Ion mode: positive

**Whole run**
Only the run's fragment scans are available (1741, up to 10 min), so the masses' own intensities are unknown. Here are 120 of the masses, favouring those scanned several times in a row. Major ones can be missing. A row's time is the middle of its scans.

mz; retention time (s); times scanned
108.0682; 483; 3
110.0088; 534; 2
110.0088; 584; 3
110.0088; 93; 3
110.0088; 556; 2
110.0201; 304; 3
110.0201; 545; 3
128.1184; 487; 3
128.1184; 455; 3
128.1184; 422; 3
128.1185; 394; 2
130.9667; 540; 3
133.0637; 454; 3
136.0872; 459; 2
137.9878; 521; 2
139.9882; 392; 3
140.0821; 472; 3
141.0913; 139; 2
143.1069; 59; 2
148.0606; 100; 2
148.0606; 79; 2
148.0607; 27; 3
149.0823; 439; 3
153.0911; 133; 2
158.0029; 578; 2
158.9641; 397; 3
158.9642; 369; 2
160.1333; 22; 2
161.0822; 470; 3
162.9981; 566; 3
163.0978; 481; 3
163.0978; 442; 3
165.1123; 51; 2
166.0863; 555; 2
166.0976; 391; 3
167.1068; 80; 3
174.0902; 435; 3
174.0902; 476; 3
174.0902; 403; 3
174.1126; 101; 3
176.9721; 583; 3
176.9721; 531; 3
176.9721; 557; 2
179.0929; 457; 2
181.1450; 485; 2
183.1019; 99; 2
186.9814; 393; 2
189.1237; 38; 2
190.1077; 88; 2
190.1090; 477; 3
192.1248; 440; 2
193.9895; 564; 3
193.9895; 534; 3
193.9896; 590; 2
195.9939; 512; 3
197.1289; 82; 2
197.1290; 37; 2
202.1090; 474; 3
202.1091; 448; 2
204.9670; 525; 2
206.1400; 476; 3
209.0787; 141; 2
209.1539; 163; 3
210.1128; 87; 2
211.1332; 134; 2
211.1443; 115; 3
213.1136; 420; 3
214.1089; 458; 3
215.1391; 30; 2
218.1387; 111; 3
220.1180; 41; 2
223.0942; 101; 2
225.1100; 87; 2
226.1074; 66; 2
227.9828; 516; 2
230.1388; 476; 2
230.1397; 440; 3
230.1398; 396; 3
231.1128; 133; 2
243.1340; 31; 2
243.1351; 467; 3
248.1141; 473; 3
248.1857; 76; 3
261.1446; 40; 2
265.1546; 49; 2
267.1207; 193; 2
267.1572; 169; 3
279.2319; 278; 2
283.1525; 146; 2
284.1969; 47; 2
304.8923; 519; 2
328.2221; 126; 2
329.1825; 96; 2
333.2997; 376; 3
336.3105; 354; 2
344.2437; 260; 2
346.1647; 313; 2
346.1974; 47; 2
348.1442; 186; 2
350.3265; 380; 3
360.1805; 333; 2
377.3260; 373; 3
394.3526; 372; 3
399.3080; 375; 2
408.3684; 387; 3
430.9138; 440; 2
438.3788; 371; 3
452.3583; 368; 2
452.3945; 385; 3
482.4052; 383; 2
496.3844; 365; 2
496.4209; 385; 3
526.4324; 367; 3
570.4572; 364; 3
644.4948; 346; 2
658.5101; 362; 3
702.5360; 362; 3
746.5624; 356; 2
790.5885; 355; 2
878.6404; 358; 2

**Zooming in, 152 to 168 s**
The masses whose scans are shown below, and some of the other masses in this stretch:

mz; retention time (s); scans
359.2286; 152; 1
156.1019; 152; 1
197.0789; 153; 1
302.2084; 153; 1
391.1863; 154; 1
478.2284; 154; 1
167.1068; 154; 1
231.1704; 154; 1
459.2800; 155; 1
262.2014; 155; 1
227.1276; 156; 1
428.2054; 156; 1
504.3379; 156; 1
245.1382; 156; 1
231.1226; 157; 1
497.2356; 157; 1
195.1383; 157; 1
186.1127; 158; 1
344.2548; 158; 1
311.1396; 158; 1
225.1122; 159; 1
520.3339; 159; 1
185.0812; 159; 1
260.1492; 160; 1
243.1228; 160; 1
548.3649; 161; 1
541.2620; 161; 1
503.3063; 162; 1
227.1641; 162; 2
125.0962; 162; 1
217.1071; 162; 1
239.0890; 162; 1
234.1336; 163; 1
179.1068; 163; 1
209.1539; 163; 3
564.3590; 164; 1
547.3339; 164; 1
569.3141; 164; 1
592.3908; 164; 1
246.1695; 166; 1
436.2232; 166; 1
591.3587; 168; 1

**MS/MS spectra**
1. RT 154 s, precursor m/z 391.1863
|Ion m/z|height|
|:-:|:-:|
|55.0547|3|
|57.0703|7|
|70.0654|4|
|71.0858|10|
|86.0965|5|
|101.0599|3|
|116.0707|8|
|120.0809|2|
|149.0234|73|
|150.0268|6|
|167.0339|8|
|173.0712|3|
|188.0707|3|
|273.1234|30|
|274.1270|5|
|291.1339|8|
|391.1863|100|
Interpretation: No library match. Candidate ion formulas, none certain: C20H27N2O6+, score 0.68. Assuming C20H27N2O6+: fragment formulas: 291.1339 C15H19N2O4+, 273.1234 C15H17N2O3+, 173.0712 C10H9N2O+, 167.0339 C8H7O4+, 149.0234 C8H5O3+, 116.0707 C5H10NO2+, 101.0599 C5H9O2+, 86.0965 C5H12N+, 71.0858 C5H11+, 70.0654 C4H8N+, 57.0703 C4H9+, 55.0547 C4H7+.

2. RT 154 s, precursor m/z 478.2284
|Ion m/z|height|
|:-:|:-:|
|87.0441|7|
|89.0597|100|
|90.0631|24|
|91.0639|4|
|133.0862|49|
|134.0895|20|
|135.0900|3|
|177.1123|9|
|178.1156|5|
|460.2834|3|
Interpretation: Tentatively CC(CCc1ccc(O)cc1)OC1OC(COC2OCC(O)(CO)C2O)C(O)C(O)C1O or a related isomer (C21H32O11, [M+NH4]+).
Ranked candidates for C21H32O11 [M+NH4]+:
CC(CCc1ccc(O)cc1)OC1OC(COC2OCC(O)(CO)C2O)C(O)C(O)C1O: 20%
something else: 80%
Fragment ions:
87.0441 = C4H7O2+
89.0597 = C4H9O2+
133.0862 = C6H13O3+
177.1123 = C8H17O4+

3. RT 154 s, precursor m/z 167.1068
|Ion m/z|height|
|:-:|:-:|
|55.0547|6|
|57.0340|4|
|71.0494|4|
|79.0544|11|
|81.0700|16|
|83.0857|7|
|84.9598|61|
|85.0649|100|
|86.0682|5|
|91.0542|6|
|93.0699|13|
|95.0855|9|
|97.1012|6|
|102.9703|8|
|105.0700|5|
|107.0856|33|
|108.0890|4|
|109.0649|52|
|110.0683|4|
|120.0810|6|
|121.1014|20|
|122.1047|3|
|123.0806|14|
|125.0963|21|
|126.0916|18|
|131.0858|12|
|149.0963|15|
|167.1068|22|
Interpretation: C10H15O2+; most likely C10H14O2 as [M+H]+. No structure assigned.
Fragment ions:
55.0547 = C4H7+
71.0494 = C4H7O+ (loss of C6H8O)
79.0544 = C6H7+ (loss of C4H8O2)
81.0700 = C6H9+ (loss of C4H6O2)
83.0857 = C6H11+ (loss of C4H4O2)
85.0649 = C5H9O+ (loss of C5H6O)
91.0542 = C7H7+ (loss of C3H8O2)
93.0699 = C7H9+ (loss of C3H6O2)
95.0855 = C7H11+ (loss of C3H4O2)
97.1012 = C7H13+ (loss of C3H2O2)
105.0700 = C8H9+ (loss of C2H6O2)
107.0856 = C8H11+ (loss of C2H4O2)
109.0649 = C7H9O+ (loss of C3H6O)
121.1014 = C9H13+ (loss of CH2O2)
123.0806 = C8H11O+ (loss of C2H4O)
125.0963 = C8H13O+ (loss of C2H2O)
131.0858 = C10H11+ (loss of 2 H2O)
149.0963 = C10H13O+ (loss of H2O)
167.1068 = C10H15O2+ precursor

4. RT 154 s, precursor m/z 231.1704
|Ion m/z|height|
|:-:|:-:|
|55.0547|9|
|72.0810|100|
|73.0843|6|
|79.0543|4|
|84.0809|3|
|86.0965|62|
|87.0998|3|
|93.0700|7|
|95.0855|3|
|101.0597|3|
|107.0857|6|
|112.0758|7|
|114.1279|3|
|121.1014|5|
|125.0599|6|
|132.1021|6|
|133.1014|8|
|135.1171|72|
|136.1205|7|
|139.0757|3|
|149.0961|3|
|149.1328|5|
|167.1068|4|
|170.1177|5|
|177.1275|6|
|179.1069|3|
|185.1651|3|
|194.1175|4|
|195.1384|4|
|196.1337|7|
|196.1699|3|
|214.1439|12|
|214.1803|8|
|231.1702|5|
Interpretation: C11H23N2O3+; most likely C11H22N2O3 as [M+H]+. No structure assigned.
Fragment ions:
55.0547 = C4H7+
72.0810 = C4H10N+
86.0965 = C5H12N+
93.0700 = C7H9+
107.0857 = C8H11+
112.0758 = C6H10NO+
121.1014 = C9H13+
125.0599 = C7H9O2+
132.1021 = C6H14NO2+ (loss of C5H9NO)
133.1014 = C10H13+
135.1171 = C10H15+
167.1068 = C10H15O2+
170.1177 = C9H16NO2+ (loss of C2H7NO)
196.1337 = C11H18NO2+ (loss of H2O + NH3)
214.1439 = C11H20NO3+ (loss of NH3)
231.1702 = C11H23N2O3+ precursor

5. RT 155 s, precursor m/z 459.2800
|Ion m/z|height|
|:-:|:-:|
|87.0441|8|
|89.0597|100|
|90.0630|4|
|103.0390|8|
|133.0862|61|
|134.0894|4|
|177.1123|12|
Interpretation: [M+H]+ of C20H42O11: decaethylene glycol, OCCOCCOCCOCCOCCOCCOCCOCCOCCOCCO. Class: Organooxygen compounds.
Ranked candidates for C20H42O11 [M+H]+:
decaethylene glycol, OCCOCCOCCOCCOCCOCCOCCOCCOCCOCCO: 91%
something else: 9%
Fragment ions:
87.0441 = C4H7O2+
89.0597 = C4H9O2+ (*CCOCCO)
103.0390 = C4H7O3+
133.0862 = C6H13O3+ (*CCOCCOCCO)
177.1123 = C8H17O4+ (*CCOCCOCCOCCO)

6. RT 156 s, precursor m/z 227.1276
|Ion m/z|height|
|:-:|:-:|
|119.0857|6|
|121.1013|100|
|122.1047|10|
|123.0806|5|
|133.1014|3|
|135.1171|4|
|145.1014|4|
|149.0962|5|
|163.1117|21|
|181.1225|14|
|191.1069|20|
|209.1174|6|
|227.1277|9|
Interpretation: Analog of 2-Methyl-3-methoxy-4-phenylbutyric acid (COC(Cc1ccccc1)C(C)C(=O)O); mass difference +18.0106, +H2O. (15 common, 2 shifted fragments) That gives C12H19O4+. Treat the relationship as a lead only.
Fragment ions:
119.0857 = C9H11+
121.1013 = C9H13+
123.0806 = C8H11O+
135.1171 = C10H15+ (loss of C2H4O4)
145.1014 = C11H13+
149.0962 = C10H13O+ (loss of C2H6O3)
163.1117 = C11H15O+ (loss of CH2O2 + H2O)
181.1225 = C11H17O2+ (loss of CH2O2)
191.1069 = C12H15O2+ (loss of 2 H2O)
209.1174 = C12H17O3+ (loss of H2O)
227.1277 = C12H19O4+ precursor

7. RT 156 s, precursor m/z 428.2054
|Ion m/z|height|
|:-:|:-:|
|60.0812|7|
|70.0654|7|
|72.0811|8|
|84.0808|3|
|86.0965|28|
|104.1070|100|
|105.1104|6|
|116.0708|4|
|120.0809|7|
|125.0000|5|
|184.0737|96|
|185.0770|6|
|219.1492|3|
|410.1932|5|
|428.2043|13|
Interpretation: Probably LPC 9:1;O2, C17H34NO9P, as [M+H]+.
Fragment ions:
60.0812 = C3H10N+
70.0654 = C4H8N+
72.0811 = C4H10N+
86.0965 = C5H12N+
104.1070 = C5H14NO+
116.0708 = C5H10NO2+
120.0809 = C8H10N+
125.0000 = C2H6O4P+
184.0737 = C5H15NO4P+
410.1932 = C17H33NO8P+ (loss of H2O)
428.2043 = C17H35NO9P+ precursor

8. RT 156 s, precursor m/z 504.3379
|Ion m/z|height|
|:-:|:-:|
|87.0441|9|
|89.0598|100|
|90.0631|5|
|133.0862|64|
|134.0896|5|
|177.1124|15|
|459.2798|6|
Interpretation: [M+NH4]+ of C22H46O11; best candidate, uncertain: CCOCCOCCOCCOCCOCCOCCOCCOCCOCCOCCO. Class: Organooxygen compounds.
Ranked candidates for C22H46O11 [M+NH4]+:
CCOCCOCCOCCOCCOCCOCCOCCOCCOCCOCCO: 64%
OCCOCCOCCOCCOCCCCOCCOCCOCCOCCOCCO: 3%
something else: 33%
Fragment ions:
87.0441 = C4H7O2+
89.0598 = C4H9O2+
133.0862 = C6H13O3+
177.1124 = C8H17O4+
459.2798 = C20H43O11+ (loss of C2H7N)

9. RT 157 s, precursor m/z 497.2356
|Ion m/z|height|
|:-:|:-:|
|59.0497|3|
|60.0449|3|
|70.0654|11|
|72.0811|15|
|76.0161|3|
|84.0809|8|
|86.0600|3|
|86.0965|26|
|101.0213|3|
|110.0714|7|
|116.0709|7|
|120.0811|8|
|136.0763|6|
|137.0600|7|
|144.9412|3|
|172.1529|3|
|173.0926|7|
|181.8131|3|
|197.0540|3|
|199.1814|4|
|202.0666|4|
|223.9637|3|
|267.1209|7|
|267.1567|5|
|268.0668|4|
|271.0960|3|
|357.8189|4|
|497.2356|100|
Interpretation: Appears at about the same time as scan 5, and together they fit one molecule, C20H42O11, as [M+H]+ there and [M+K]+ here. Going by this scan only: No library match. Formula: undetermined. Low-mass fragments fit 173.0926 C7H13N2O3+, 136.0763 C8H10NO+, 120.0811 C8H10N+, 116.0709 C5H10NO2+, 110.0714 C5H8N3+, 86.0965 C5H12N+, 86.0600 C4H8NO+, 84.0809 C5H10N+, 72.0811 C4H10N+, 70.0654 C4H8N+, 60.0449 C2H6NO+, 59.0497 C3H7O+.

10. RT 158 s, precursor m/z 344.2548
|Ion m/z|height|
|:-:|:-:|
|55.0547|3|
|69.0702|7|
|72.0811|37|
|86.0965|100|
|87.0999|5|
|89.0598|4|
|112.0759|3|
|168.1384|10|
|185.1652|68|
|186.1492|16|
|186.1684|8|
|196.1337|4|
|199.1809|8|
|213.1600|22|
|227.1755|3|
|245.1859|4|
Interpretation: C17H34N3O4+; most likely C17H33N3O4 as [M+H]+. No structure assigned.
Ranked candidates for C17H33N3O4 [M+H]+:
Val-Ile-Ile, CCC(C)C(NC(=O)C(NC(=O)C(N)C(C)C)C(C)CC)C(=O)O: 6%
Val-Ile-Leu, CCC(C)C(NC(=O)C(N)C(C)C)C(=O)NC(CC(C)C)C(=O)O: 4%
Val-Leu-Ile, CCC(C)C(NC(=O)C(CC(C)C)NC(=O)C(N)C(C)C)C(=O)O: 3%
something else: 87%
Fragment ions:
69.0702 = C5H9+
72.0811 = C4H10N+
86.0965 = C5H12N+
168.1384 = C10H18NO+
185.1652 = C10H21N2O+
186.1492 = C10H20NO2+
199.1809 = C11H23N2O+
213.1600 = C11H21N2O2+
245.1859 = C12H25N2O3+ (loss of C5H9NO)

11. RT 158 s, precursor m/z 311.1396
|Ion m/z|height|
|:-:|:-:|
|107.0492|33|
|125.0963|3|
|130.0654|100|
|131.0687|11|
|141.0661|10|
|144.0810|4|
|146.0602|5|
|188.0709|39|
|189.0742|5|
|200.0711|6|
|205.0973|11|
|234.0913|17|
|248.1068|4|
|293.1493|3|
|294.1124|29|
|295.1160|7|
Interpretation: Tentatively O=C(O)C(Cc1c[nH]c2ccccc12)NCc1ccc(O)cc1 or a related isomer (C18H18N2O3, [M+H]+).
Ranked candidates for C18H18N2O3 [M+H]+:
O=C(O)C(Cc1c[nH]c2ccccc12)NCc1ccc(O)cc1: 31%
something else: 69%
Fragment ions:
107.0492 = C7H7O+
130.0654 = C9H8N+
141.0661 = C6H9N2O2+
146.0602 = C9H8NO+
188.0709 = C11H10NO2+
200.0711 = C12H10NO2+
205.0973 = C11H13N2O2+
234.0913 = C16H12NO+ (loss of C2H7NO2)
294.1124 = C18H16NO3+ (loss of NH3)

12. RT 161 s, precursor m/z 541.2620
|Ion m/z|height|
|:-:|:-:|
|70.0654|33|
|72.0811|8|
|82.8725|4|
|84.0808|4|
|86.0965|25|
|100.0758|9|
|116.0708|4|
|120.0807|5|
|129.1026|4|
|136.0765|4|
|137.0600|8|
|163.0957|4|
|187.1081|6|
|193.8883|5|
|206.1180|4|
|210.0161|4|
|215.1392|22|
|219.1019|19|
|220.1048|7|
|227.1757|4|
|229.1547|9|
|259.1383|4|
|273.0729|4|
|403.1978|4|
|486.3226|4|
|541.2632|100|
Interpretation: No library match. Candidate ion formulas, none certain: C23H37N6O9+, score 0.13. Low-mass fragments fit 129.1026 C6H13N2O+, 120.0807 C8H10N+, 116.0708 C5H10NO2+, 100.0758 C5H10NO+, 86.0965 C5H12N+, 84.0808 C5H10N+, 72.0811 C4H10N+, 70.0654 C4H8N+.

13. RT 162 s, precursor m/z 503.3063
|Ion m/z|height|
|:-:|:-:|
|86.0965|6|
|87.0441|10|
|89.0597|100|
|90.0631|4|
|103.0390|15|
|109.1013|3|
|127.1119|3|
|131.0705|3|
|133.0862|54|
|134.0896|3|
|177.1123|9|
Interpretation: Level 2: undecaethylene glycol | C22H46O12 | [M+H]+ | C(COCCOCCOCCOCCO)OCCOCCOCCOCCOCCOCCO.
Fragment ions:
87.0441 = C4H7O2+
89.0597 = C4H9O2+ (*CCOCCO)
131.0705 = C6H11O3+
133.0862 = C6H13O3+ (*CCOCCOCCO)
177.1123 = C8H17O4+ (*CCOCCOCCOCCO)

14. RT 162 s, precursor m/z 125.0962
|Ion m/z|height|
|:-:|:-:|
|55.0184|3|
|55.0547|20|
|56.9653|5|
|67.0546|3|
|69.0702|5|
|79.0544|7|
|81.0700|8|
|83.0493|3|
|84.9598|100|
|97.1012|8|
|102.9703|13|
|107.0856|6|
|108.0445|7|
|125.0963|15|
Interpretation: Tentative composition C8H13O+. May be an in-source fragment. Some main peaks are unassigned, so the spectrum may be mixed.

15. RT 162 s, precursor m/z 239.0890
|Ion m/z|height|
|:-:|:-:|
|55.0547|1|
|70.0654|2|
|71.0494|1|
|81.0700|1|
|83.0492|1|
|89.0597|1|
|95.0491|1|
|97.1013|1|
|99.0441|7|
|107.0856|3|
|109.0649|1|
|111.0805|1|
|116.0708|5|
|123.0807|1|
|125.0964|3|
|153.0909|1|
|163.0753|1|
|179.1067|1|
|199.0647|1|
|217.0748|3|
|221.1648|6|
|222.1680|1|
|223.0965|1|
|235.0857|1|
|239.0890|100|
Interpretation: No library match. Formula: undetermined. Low-mass fragments fit 125.0964 C8H13O+, 123.0807 C8H11O+, 116.0708 C5H10NO2+, 111.0805 C7H11O+, 109.0649 C7H9O+, 107.0856 C8H11+, 99.0441 C5H7O2+, 97.1013 C7H13+, 95.0491 C6H7O+, 89.0597 C4H9O2+, 83.0492 C5H7O+, 81.0700 C6H9+, 71.0494 C4H7O+, 70.0654 C4H8N+, 55.0547 C4H7+.

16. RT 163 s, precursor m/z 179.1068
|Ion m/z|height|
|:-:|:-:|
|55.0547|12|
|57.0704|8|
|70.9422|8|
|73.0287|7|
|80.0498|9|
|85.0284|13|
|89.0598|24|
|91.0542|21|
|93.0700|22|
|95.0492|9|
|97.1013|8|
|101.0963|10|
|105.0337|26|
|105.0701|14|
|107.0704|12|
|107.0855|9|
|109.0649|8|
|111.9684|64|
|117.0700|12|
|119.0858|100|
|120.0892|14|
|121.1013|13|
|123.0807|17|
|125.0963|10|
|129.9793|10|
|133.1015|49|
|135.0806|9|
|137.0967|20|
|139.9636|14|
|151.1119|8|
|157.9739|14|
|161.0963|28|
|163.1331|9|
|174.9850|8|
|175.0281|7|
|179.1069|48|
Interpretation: C11H15O2+; most likely C11H14O2 as [M+H]+. No structure assigned.
Fragment ions:
55.0547 = C4H7+
57.0704 = C4H9+
73.0287 = C3H5O2+
85.0284 = C4H5O2+ (loss of C7H10)
91.0542 = C7H7+ (loss of C4H8O2)
93.0700 = C7H9+ (loss of C4H6O2)
95.0492 = C6H7O+ (loss of C5H8O)
97.1013 = C7H13+ (loss of C4H2O2)
105.0337 = C7H5O+ (loss of C4H10O)
105.0701 = C8H9+ (loss of C3H6O2)
107.0855 = C8H11+ (loss of C3H4O2)
109.0649 = C7H9O+ (loss of C4H6O)
117.0700 = C9H9+ (loss of C2H6O2)
119.0858 = C9H11+ (loss of C2H4O2)
121.1013 = C9H13+ (loss of C2H2O2)
123.0807 = C8H11O+ (loss of C3H4O)
125.0963 = C8H13O+ (loss of C3H2O)
133.1015 = C10H13+ (loss of CH2O2)
135.0806 = C9H11O+ (loss of C2H4O)
137.0967 = C9H13O+ (loss of C2H2O)
151.1119 = C10H15O+ (loss of CO)
161.0963 = C11H13O+ (loss of H2O)
179.1069 = C11H15O2+ precursor

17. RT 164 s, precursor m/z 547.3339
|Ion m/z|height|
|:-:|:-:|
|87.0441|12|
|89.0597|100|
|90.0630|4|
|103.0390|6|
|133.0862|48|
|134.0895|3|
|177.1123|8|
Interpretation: Likely dodecaethylene glycol, OCCOCCOCCOCCOCCOCCOCCOCCOCCOCCOCCOCCO (C24H50O13, [M+H]+). Class: Organooxygen compounds.
Ranked candidates for C24H50O13 [M+H]+:
dodecaethylene glycol, OCCOCCOCCOCCOCCOCCOCCOCCOCCOCCOCCOCCO: 84%
something else: 16%
Fragment ions:
87.0441 = C4H7O2+
89.0597 = C4H9O2+ (*CCOCCO)
103.0390 = C4H7O3+
133.0862 = C6H13O3+ (*CCOCCOCCO)
177.1123 = C8H17O4+ (*CCOCCOCCOCCO)

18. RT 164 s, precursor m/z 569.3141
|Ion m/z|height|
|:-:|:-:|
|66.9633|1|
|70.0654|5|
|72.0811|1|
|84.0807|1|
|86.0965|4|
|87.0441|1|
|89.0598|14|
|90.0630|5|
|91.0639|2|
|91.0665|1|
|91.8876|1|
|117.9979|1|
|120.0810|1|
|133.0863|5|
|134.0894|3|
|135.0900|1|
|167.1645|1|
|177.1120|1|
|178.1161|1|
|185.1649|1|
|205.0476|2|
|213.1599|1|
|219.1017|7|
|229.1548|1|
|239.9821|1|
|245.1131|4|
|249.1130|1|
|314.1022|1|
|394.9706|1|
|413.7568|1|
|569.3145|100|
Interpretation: Appears at about the same time as scan 17, and together they fit one molecule, C24H50O13, as [M+H]+ there and [M+Na]+ here. Without that clue: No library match. Formula: undetermined. Low-mass fragments fit 133.0863 C6H13O3+, 120.0810 C8H10N+, 89.0598 C4H9O2+, 87.0441 C4H7O2+, 86.0965 C5H12N+, 84.0807 C5H10N+, 72.0811 C4H10N+, 70.0654 C4H8N+.

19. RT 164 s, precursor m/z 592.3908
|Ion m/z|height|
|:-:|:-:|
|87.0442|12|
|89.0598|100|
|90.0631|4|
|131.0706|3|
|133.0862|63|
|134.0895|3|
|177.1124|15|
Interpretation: C26H58NO13+; most likely C26H54O13 as [M+NH4]+. No structure assigned. Class: Organooxygen compounds.
Ranked candidates for C26H54O13 [M+NH4]+:
CCOCCOCCOCCOCCOCCOCCOCCOCCOCCOCCOCCOCCO: 43%
OCCOCCOCCOCCOCCOCCCCOCCOCCOCCOCCOCCOCCO: 5%
something else: 52%
Fragment ions:
87.0442 = C4H7O2+
89.0598 = C4H9O2+
133.0862 = C6H13O3+
177.1124 = C8H17O4+

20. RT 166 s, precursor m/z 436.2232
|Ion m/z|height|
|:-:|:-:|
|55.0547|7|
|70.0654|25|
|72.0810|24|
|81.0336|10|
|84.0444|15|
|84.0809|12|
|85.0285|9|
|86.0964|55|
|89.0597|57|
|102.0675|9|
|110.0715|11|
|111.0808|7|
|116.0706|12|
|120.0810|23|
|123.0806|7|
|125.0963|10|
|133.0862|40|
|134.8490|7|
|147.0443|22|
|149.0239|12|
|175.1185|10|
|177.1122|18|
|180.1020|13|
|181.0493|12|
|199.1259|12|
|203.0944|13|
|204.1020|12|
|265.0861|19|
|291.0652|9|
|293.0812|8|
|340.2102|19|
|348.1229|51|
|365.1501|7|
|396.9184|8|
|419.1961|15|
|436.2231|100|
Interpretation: Tentative composition C25H30N3O4+.
Fragment ions:
55.0547 = C4H7+
70.0654 = C4H8N+
72.0810 = C4H10N+
81.0336 = C5H5O+
84.0444 = C4H6NO+
84.0809 = C5H10N+
85.0285 = C4H5O2+
86.0964 = C5H12N+
110.0715 = C5H8N3+
111.0808 = C7H11O+
116.0706 = C5H10NO2+
120.0810 = C8H10N+
123.0806 = C8H11O+
125.0963 = C8H13O+
147.0443 = C9H7O2+
149.0239 = C8H5O3+
180.1020 = C10H14NO2+
181.0493 = C9H9O4+
203.0944 = C12H13NO2+•
204.1020 = C12H14NO2+
265.0861 = C17H13O3+
291.0652 = C18H11O4+
293.0812 = C18H13O4+
348.1229 = C21H18NO4+ (loss of C4H12N2)
365.1501 = C21H21N2O4+ (loss of C4H9N)
419.1961 = C25H27N2O4+ (loss of NH3)
436.2231 = C25H30N3O4+ precursor

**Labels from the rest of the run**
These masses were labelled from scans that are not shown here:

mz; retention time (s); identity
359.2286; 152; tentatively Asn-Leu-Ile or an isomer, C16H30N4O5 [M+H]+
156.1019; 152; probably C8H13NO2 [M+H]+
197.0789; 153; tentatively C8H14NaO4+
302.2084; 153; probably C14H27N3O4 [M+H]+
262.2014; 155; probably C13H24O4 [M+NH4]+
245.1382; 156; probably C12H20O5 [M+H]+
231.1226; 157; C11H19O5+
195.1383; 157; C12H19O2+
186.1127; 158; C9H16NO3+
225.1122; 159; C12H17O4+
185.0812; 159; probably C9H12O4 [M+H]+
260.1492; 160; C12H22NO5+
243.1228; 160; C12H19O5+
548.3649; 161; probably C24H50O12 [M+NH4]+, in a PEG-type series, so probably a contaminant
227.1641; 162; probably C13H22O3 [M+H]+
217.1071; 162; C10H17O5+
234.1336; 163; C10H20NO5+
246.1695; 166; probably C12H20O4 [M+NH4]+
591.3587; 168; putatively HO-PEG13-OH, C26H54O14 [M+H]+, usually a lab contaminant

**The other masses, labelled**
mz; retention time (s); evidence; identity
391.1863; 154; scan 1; no label
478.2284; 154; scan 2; tentatively CC(CCc1ccc(O)cc1)OC1OC(COC2OCC(O)(CO)C2O)C(O)C(O)C1O or an isomer, C21H32O11 [M+NH4]+
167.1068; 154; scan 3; probably C10H14O2 [M+H]+
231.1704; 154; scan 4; probably C11H22N2O3 [M+H]+
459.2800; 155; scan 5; decaethylene glycol, C20H42O11 [M+H]+, usually a lab contaminant
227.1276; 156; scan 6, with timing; probably [M+H-H2O]+ of the molecule that gives 245.1382 (C12H20O5)
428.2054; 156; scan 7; likely LPC 9:1;O2, C17H34NO9P [M+H]+
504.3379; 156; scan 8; tentatively CCOCCOCCOCCOCCOCCOCCOCCOCCOCCOCCO, C22H46O11 [M+NH4]+, usually a lab contaminant
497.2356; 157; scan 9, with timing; probably [M+K]+ of the molecule that gives 459.2800 (decaethylene glycol), usually a lab contaminant
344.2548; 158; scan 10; probably C17H33N3O4 [M+H]+
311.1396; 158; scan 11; tentatively O=C(O)C(Cc1c[nH]c2ccccc12)NCc1ccc(O)cc1 or an isomer, C18H18N2O3 [M+H]+
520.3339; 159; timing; probably [M+NH4]+ of the molecule that gives 503.3063 (putatively undecaethylene glycol), usually a lab contaminant
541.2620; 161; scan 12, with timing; probably [M+K]+ of the molecule that gives 503.3063 (putatively undecaethylene glycol), usually a lab contaminant
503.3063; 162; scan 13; putatively undecaethylene glycol, C22H46O12 [M+H]+, usually a lab contaminant
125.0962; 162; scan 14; tentatively C8H13O+ (the spectrum may be mixed)
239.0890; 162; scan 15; no label
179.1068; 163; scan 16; probably C11H14O2 [M+H]+
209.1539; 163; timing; probably [M+H-H2O]+ of the molecule that gives 227.1641 (C13H22O3)
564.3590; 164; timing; probably [M+NH4]+ of the molecule that gives 547.3339 (likely dodecaethylene glycol), usually a lab contaminant
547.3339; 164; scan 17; likely dodecaethylene glycol, C24H50O13 [M+H]+, usually a lab contaminant
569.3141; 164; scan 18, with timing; probably [M+Na]+ of the molecule that gives 547.3339 (likely dodecaethylene glycol), usually a lab contaminant
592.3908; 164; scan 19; probably C26H54O13 [M+NH4]+, in a PEG-type series, so probably a contaminant
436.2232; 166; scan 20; tentatively C25H30N3O4+

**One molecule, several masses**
- At 155 s, 2 masses probably come from one molecule, decaethylene glycol (C20H42O11), usually a lab contaminant: 459.2800 [M+H]+ and 497.2356 [M+K]+.
- At 156 s, 2 masses probably come from one molecule, C12H20O5: 245.1382 [M+H]+ and 227.1276 [M+H-H2O]+.
- At 162 s, 3 masses probably come from one molecule, putatively undecaethylene glycol (C22H46O12), usually a lab contaminant: 503.3063 [M+H]+, 520.3339 [M+NH4]+ and 541.2620 [M+K]+.
- At 162 s, 2 masses probably come from one molecule, C13H22O3: 227.1641 [M+H]+ and 209.1539 [M+H-H2O]+.
- At 164 s, 3 masses probably come from one molecule, likely dodecaethylene glycol (C24H50O13), usually a lab contaminant: 547.3339 [M+H]+, 569.3141 [M+Na]+ and 564.3590 [M+NH4]+.